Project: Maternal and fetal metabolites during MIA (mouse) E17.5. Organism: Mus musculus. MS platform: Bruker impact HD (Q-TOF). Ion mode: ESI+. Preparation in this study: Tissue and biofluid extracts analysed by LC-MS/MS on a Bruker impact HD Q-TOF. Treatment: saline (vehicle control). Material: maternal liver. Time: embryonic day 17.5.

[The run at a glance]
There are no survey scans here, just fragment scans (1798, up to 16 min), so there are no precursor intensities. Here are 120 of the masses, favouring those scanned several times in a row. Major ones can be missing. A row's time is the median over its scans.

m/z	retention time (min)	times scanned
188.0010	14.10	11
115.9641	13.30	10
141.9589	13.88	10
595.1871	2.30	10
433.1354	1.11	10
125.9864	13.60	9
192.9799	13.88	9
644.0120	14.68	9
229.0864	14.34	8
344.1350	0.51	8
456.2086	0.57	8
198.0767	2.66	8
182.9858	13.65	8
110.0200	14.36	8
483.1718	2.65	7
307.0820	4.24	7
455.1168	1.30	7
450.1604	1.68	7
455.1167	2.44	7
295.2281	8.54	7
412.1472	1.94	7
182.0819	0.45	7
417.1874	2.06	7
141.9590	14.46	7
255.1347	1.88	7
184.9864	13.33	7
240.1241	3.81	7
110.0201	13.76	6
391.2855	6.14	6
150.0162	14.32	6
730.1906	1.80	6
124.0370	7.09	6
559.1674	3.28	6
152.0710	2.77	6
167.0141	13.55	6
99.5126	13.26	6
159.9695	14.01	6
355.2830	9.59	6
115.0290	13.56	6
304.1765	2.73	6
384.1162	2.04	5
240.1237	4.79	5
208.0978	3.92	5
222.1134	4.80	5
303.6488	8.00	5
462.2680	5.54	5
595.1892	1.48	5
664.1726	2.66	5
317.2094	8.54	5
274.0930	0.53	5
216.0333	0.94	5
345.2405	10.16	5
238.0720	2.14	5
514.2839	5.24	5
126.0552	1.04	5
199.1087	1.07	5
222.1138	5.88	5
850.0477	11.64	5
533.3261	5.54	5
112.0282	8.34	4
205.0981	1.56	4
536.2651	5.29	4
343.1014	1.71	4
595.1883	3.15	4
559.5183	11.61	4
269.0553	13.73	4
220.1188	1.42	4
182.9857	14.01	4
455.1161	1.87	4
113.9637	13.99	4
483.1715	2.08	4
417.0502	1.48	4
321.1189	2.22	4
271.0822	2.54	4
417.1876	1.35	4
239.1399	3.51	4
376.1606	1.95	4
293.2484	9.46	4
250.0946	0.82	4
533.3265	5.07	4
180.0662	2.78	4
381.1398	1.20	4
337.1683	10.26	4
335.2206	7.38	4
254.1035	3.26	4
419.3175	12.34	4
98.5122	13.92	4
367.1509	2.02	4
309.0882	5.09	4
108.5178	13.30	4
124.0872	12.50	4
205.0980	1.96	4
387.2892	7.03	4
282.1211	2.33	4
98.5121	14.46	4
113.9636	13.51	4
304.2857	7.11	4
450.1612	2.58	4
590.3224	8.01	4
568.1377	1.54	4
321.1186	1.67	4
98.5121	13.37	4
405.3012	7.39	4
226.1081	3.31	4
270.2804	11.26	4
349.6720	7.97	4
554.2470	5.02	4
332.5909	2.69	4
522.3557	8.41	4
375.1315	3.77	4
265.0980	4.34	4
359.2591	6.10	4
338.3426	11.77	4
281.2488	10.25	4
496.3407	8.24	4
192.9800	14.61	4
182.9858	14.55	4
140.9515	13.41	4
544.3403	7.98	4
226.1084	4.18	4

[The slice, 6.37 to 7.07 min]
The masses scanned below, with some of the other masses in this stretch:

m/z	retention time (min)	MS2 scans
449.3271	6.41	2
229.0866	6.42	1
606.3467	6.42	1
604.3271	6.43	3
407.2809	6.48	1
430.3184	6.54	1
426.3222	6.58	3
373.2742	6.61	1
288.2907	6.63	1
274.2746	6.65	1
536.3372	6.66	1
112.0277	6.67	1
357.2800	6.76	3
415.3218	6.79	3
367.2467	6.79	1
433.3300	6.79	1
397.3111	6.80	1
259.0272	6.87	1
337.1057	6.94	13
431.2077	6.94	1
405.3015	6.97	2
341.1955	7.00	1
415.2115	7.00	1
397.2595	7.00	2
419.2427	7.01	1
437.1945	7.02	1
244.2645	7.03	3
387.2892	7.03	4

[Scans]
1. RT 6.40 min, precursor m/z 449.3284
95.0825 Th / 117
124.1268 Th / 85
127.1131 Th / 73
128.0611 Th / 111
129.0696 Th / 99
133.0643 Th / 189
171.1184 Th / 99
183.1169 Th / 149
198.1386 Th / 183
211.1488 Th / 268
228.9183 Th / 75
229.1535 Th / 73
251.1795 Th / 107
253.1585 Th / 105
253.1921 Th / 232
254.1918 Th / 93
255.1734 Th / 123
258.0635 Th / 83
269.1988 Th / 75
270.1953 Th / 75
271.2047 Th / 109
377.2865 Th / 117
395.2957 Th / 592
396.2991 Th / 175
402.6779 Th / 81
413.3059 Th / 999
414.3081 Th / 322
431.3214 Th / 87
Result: The ion is C27H45O5+. (p = 0.96).
Peak assignments:
  129.0696 = C10H9+
  133.0643 = C9H9O+
  183.1169 = C14H15+
  211.1488 = C16H19+
  271.2047 = C19H27O+
  377.2865 = C27H37O+
  395.2957 = C27H39O2+ (3 H2O lost)
  413.3059 = C27H41O3+ (2 H2O lost)

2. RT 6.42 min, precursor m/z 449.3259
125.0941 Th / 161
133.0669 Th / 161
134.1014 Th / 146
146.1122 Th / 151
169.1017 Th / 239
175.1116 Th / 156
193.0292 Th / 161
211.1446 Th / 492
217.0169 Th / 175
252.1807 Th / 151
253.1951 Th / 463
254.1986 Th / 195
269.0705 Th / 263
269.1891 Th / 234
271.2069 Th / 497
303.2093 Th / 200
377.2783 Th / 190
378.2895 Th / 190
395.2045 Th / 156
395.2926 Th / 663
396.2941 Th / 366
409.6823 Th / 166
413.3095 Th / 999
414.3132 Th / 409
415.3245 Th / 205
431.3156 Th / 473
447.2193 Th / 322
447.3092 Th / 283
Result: Best ion formula, uncertain: C27H45O5+. Some main peaks are unassigned, so the spectrum may be mixed.

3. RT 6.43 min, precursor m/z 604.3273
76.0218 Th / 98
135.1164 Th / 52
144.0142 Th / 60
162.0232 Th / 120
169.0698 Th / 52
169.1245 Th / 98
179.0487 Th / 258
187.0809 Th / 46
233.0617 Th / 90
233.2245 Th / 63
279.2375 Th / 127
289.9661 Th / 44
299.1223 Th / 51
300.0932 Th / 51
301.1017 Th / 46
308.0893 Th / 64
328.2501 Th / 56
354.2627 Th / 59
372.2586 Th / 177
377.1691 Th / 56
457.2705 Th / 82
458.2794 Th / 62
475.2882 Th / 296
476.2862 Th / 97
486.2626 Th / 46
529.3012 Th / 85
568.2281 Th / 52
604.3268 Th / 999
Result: Low-mass fragments fit 135.1164 C10H15+.

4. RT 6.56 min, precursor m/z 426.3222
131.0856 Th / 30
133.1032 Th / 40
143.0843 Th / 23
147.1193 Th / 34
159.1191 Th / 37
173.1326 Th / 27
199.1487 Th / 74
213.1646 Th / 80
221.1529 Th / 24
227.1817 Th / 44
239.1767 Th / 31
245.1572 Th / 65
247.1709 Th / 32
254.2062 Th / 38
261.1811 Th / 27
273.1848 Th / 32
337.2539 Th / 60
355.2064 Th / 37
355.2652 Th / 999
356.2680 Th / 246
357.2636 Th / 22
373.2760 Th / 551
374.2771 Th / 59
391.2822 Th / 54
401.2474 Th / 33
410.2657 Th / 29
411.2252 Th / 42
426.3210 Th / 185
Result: Likely cholic acid, CC(CCC(=O)O)C1CCC2C3C(O)CC4CC(O)CCC4(C)C3CC(O)C12C or a close isomer (C24H40O5, [M+NH4]+). This scan alone may not settle the call. (p = 0.87).
Ranked candidates for C24H40O5 [M+NH4]+:
  cholic acid, CC(CCC(=O)O)C1CCC2C3C(O)CC4CC(O)CCC4(C)C3CC(O)C12C: 33%
  Muricholic acid, CC(CCC(=O)O)C1CCC2C3C(O)C(O)C4CC(O)CCC4(C)C3CCC12C: 14%
  1,3,12-Trihydroxycholan-24-oic acid, CC(CCC(=O)O)C1CCC2C3CCC4CC(O)CC(O)C4(C)C3CC(O)C12C: 4%
  avicholic acid, CC(CCC(=O)O)C1C(O)CC2C3C(O)CC4CC(O)CCC4(C)C3CCC21C: 4%
  6a,12a-Dihydroxylithocholic acid, CC(CCC(=O)O)C1CCC2C3CC(O)C4CC(O)CCC4(C)C3CC(O)C12C: 3%
  other: 42%
Peak assignments:
  199.1487 = C15H19+
  213.1646 = C16H21+
  337.2539 = C24H33O+
  355.2652 = C24H35O2+
  373.2760 = C24H37O3+ (2 H2O + NH3 lost)
  426.3210 = precursor

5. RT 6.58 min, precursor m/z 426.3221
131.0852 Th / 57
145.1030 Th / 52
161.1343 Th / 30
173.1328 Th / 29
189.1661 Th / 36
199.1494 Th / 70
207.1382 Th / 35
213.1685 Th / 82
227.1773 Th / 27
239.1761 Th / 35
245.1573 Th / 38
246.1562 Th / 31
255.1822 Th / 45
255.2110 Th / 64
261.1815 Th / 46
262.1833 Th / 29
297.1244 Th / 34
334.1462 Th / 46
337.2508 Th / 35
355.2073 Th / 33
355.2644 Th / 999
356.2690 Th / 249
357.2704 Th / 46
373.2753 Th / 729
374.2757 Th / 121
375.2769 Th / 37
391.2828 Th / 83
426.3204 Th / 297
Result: Likely cholic acid, CC(CCC(=O)O)C1CCC2C3C(O)CC4CC(O)CCC4(C)C3CC(O)C12C or a close isomer (C24H40O5, [M+NH4]+). This scan alone may not settle the call. (p = 0.87).
Ranked candidates for C24H40O5 [M+NH4]+:
  cholic acid, CC(CCC(=O)O)C1CCC2C3C(O)CC4CC(O)CCC4(C)C3CC(O)C12C: 33%
  Muricholic acid, CC(CCC(=O)O)C1CCC2C3C(O)C(O)C4CC(O)CCC4(C)C3CCC12C: 14%
  1,3,12-Trihydroxycholan-24-oic acid, CC(CCC(=O)O)C1CCC2C3CCC4CC(O)CC(O)C4(C)C3CC(O)C12C: 4%
  avicholic acid, CC(CCC(=O)O)C1C(O)CC2C3C(O)CC4CC(O)CCC4(C)C3CCC21C: 4%
  6a,12a-Dihydroxylithocholic acid, CC(CCC(=O)O)C1CCC2C3CC(O)C4CC(O)CCC4(C)C3CC(O)C12C: 3%
  other: 42%
Peak assignments:
  131.0852 = C10H11+
  199.1494 = C15H19+
  355.2644 = C24H35O2+
  373.2753 = C24H37O3+ (2 H2O + NH3 lost)
  426.3204 = precursor

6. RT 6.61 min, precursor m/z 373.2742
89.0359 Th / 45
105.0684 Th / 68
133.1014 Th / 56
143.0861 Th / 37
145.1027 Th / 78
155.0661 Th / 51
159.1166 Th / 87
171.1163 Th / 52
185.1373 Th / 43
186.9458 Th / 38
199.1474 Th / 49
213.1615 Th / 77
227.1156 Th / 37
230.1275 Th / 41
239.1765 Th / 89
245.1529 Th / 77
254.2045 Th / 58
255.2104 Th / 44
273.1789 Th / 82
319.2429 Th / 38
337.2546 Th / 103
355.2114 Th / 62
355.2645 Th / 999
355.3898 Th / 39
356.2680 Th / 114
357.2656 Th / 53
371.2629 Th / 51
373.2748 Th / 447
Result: Comes out with scan 4, and the two masses fit one molecule, C24H40O5, as [M+NH4]+ there and [M+H-2H2O]+ here. The ion is then C24H37O3+.
Peak assignments:
  133.1014 = C10H13+
  159.1166 = C12H15+
  171.1163 = C13H15+
  199.1474 = C15H19+
  245.1529 = C16H21O2+
  255.2104 = C19H27+
  337.2546 = C24H33O+ (2 H2O lost)
  355.2645 = C24H35O2+ (H2O lost)
  373.2748 = precursor

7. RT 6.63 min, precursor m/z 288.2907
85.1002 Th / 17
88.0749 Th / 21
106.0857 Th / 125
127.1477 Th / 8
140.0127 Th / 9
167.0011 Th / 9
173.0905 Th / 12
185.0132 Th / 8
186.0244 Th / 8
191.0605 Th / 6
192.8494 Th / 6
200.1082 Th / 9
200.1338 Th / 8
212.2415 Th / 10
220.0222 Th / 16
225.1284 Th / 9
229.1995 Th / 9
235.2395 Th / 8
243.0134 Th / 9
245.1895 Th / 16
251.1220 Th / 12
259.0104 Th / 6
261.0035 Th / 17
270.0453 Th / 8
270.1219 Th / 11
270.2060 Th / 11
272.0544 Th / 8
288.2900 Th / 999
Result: The ion is C17H38NO2+. (p = 0.98).
Ranked candidates for C17H34O2 [M+NH4]+:
  Methyl hexadecanoate, CCCCCCCCCCCCCCCC(=O)OC: 26%
  FA 17:0, CCCCCCCCCCCCCCCCC(=O)O: 16%
  other: 58%
Peak assignments:
  88.0749 = C4H10NO+
  106.0857 = C4H12NO2+
  127.1477 = C9H19+
  288.2900 = precursor

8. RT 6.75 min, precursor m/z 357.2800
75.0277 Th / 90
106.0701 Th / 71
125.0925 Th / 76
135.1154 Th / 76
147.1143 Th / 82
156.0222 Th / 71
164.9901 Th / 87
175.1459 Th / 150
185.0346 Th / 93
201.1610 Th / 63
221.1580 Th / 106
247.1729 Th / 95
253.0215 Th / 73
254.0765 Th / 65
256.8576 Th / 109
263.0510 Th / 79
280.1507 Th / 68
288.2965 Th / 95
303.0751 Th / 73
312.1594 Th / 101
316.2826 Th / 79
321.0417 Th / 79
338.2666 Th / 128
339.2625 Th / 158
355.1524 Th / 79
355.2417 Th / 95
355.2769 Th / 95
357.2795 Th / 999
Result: The ion is C24H37O2+. This scan alone may not settle the call.

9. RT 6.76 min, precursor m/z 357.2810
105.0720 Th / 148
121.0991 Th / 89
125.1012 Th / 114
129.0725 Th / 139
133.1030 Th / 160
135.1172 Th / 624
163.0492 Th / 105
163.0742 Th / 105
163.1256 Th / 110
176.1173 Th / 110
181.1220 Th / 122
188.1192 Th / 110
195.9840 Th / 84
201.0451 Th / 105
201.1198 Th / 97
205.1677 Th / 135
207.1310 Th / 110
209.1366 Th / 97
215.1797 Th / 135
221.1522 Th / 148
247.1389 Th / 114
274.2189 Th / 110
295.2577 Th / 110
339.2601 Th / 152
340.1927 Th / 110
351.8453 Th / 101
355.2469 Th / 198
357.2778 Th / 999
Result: The ion is C24H37O2+. This scan alone may not settle the call.

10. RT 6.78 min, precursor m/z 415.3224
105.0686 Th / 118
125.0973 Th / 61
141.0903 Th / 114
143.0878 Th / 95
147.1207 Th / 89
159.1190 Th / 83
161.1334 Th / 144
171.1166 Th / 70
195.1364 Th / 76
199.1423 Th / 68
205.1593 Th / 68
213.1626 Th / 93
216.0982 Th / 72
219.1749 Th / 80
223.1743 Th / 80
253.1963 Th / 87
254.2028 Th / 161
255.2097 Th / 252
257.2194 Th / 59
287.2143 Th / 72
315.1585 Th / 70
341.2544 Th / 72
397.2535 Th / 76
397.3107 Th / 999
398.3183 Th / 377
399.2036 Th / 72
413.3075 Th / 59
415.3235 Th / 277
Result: Likely formula C27H42O3 ([M+H]+, ion C27H43O3+). (p = 0.73).
Peak assignments:
  141.0903 = C8H13O2+
  161.1334 = C12H17+
  171.1166 = C13H15+
  205.1593 = C14H21O+
  219.1749 = C15H23O+
  253.1963 = C19H25+
  254.2028 = C19H26+•
  397.3107 = C27H41O2+ (H2O lost)
  398.3183 = C27H42O2+•
  415.3235 = precursor

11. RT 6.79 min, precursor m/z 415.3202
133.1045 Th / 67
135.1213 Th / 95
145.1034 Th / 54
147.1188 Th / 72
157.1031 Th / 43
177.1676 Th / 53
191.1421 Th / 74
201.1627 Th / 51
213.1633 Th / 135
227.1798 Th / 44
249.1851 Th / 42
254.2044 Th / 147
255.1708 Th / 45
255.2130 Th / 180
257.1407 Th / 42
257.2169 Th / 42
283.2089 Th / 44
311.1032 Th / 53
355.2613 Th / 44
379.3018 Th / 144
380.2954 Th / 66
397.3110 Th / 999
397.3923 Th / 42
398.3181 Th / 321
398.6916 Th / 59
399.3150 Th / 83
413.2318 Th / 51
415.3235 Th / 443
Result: Likely formula C27H42O3 ([M+H]+, ion C27H43O3+). (p = 0.74).
Peak assignments:
  213.1633 = C16H21+
  227.1798 = C17H23+
  249.1851 = C16H25O2+
  254.2044 = C19H26+•
  379.3018 = C27H39O+ (2 H2O lost)
  397.3110 = C27H41O2+ (H2O lost)
  398.3181 = C27H42O2+•
  415.3235 = precursor

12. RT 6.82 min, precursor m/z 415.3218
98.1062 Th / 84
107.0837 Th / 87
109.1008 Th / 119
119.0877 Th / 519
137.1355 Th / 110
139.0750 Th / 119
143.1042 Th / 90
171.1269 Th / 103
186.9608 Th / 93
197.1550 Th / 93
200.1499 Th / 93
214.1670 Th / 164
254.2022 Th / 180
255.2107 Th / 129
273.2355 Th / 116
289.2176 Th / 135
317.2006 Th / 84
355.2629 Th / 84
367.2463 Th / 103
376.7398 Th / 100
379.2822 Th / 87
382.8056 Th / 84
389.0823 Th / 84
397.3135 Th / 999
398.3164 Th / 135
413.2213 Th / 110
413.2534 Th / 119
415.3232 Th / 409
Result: Likely formula C27H42O3 ([M+H]+, ion C27H43O3+).

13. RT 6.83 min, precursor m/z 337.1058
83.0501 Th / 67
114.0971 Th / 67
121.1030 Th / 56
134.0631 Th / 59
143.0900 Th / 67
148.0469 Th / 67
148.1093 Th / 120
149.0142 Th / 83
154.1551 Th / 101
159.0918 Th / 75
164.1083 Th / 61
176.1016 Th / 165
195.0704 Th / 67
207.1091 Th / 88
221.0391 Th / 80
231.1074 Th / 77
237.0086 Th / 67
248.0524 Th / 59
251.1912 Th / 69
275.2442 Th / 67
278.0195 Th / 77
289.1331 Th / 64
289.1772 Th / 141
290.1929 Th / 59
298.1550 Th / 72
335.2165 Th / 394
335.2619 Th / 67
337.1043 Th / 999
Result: Low-mass fragments fit 159.0918 C10H11N2+, 83.0501 C5H7O+. Commonly read as 159.0918 (tryptophan immonium), though other structures fit.

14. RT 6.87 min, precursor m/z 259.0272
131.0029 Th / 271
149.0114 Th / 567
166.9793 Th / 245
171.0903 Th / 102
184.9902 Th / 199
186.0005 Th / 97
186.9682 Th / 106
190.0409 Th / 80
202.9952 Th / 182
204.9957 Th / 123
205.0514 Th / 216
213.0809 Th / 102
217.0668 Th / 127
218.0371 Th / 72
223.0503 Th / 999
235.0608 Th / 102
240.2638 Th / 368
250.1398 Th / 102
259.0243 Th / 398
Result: Likely iron adduct ion: FeC9H15O5+. This scan alone may not settle the call. (p = 0.73)

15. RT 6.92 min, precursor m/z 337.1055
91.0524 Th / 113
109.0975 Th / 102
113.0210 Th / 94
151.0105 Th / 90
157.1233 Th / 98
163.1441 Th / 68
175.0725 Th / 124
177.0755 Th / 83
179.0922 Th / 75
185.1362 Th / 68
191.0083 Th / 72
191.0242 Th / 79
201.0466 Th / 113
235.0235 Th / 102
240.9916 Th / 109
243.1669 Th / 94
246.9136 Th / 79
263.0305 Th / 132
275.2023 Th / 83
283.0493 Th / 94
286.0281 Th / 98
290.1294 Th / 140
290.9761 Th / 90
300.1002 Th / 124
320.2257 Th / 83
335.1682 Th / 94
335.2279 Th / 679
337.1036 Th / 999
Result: Best ion formula, uncertain: C18H18NaO5+.

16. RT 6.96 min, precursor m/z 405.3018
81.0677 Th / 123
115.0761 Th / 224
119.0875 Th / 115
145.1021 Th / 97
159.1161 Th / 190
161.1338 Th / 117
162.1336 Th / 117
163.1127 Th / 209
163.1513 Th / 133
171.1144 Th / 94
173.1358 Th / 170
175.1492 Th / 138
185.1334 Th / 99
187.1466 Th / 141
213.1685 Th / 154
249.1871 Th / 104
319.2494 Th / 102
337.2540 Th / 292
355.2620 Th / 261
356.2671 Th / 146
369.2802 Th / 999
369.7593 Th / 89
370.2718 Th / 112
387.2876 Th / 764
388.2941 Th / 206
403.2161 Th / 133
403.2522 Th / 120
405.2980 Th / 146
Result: Likely formula C25H40O4 ([M+H]+, ion C25H41O4+).

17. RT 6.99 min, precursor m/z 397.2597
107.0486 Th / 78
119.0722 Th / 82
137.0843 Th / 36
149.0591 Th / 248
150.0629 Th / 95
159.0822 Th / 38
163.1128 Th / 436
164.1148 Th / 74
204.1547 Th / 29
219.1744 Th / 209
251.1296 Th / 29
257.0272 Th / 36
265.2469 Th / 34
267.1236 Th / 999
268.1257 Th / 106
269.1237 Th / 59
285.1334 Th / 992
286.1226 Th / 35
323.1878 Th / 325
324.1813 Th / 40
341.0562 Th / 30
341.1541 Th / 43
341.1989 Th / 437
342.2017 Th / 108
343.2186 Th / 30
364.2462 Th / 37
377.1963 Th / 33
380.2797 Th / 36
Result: [M+H]+ of C22H36O6; best candidate, uncertain: CC(C)(C)c1cc(CCC(=O)OCC(CO)(CO)CO)cc(C(C)(C)C)c1O. This scan alone may not settle the call. (p = 0.54).
Ranked candidates for C22H36O6 [M+H]+:
  CC(C)(C)c1cc(CCC(=O)OCC(CO)(CO)CO)cc(C(C)(C)C)c1O: 54%
  3,4-dibutoxy-2-heptyl-5,6-dihydroxybenzoic acid, CCCCCCCc1c(OCCCC)c(OCCCC)c(O)c(O)c1C(=O)O: 9%
  other: 37%
Peak assignments:
  107.0486 = C7H7O+
  149.0591 = C9H9O2+
  163.1128 = C11H15O+
  219.1744 = C15H23O+
  267.1236 = C14H19O5+
  285.1334 = C14H21O6+

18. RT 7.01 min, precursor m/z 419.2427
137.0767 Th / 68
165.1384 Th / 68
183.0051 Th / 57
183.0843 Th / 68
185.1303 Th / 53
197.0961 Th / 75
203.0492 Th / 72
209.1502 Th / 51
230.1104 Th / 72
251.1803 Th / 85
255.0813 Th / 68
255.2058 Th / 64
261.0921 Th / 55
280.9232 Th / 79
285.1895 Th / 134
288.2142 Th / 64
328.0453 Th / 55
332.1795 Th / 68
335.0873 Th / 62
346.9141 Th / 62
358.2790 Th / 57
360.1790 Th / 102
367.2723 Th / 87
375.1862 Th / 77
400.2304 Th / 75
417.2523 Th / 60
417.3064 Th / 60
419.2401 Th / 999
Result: Appears at about the same time as scan 17, and the two masses fit one molecule, C22H36O6, as [M+H]+ there and [M+Na]+ here. The ion is then C22H36NaO6+.

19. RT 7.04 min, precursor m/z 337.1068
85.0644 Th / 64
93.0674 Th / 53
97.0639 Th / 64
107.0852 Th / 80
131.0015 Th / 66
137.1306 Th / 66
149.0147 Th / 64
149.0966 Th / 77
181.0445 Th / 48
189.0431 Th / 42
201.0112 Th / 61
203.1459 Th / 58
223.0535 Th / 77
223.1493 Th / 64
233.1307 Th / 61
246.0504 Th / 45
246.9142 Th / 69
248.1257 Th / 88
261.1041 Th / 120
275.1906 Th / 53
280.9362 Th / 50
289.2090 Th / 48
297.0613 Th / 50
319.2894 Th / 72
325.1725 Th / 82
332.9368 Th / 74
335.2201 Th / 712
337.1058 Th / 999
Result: Low-mass fragments fit 149.0966 C10H13O+, 107.0852 C8H11+.

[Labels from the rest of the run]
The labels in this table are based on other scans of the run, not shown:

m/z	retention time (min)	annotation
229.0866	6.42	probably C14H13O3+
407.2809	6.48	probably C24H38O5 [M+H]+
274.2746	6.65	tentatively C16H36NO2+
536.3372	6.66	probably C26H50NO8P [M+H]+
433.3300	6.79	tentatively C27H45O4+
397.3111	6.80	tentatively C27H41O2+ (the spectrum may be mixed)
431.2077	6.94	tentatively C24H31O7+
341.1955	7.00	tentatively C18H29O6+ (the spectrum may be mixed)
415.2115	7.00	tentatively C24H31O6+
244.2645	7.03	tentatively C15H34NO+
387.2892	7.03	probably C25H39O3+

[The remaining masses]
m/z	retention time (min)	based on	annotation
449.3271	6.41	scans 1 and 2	C27H45O5+
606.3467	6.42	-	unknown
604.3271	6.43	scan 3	unknown
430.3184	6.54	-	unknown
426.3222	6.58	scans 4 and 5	likely cholic acid or an isomer, C24H40O5 [M+NH4]+
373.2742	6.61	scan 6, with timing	probably [M+H-2H2O]+ of the molecule that gives 426.3222 (likely cholic acid or an isomer)
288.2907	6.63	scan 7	C17H38NO2+
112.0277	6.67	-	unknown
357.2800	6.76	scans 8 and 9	probably C24H37O2+
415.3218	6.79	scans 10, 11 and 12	probably C27H42O3 [M+H]+
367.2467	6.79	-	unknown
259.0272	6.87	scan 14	probably an iron adduct ion
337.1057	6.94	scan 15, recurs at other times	tentatively C18H18NaO5+ (perhaps background, or a peak's tail)
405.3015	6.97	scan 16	probably C25H40O4 [M+H]+
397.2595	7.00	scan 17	tentatively CC(C)(C)c1cc(CCC(=O)OCC(CO)(CO)CO)cc(C(C)(C)C)c1O, C22H36O6 [M+H]+, usually a lab contaminant
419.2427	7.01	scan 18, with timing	probably [M+Na]+ of the molecule that gives 397.2595 (C22H36O6), usually a lab contaminant
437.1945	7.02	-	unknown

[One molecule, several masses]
- At 6.58 min, 2 masses probably come from one molecule, likely cholic acid or an isomer (C24H40O5): 426.3222 [M+NH4]+ and 373.2742 [M+H-2H2O]+.
- At 7.00 min, 2 masses probably come from one molecule, tentatively CC(C)(C)c1cc(CCC(=O)OCC(CO)(CO)CO)cc(C(C)(C)C)c1O (C22H36O6), usually a lab contaminant: 397.2595 [M+H]+ and 419.2427 [M+Na]+.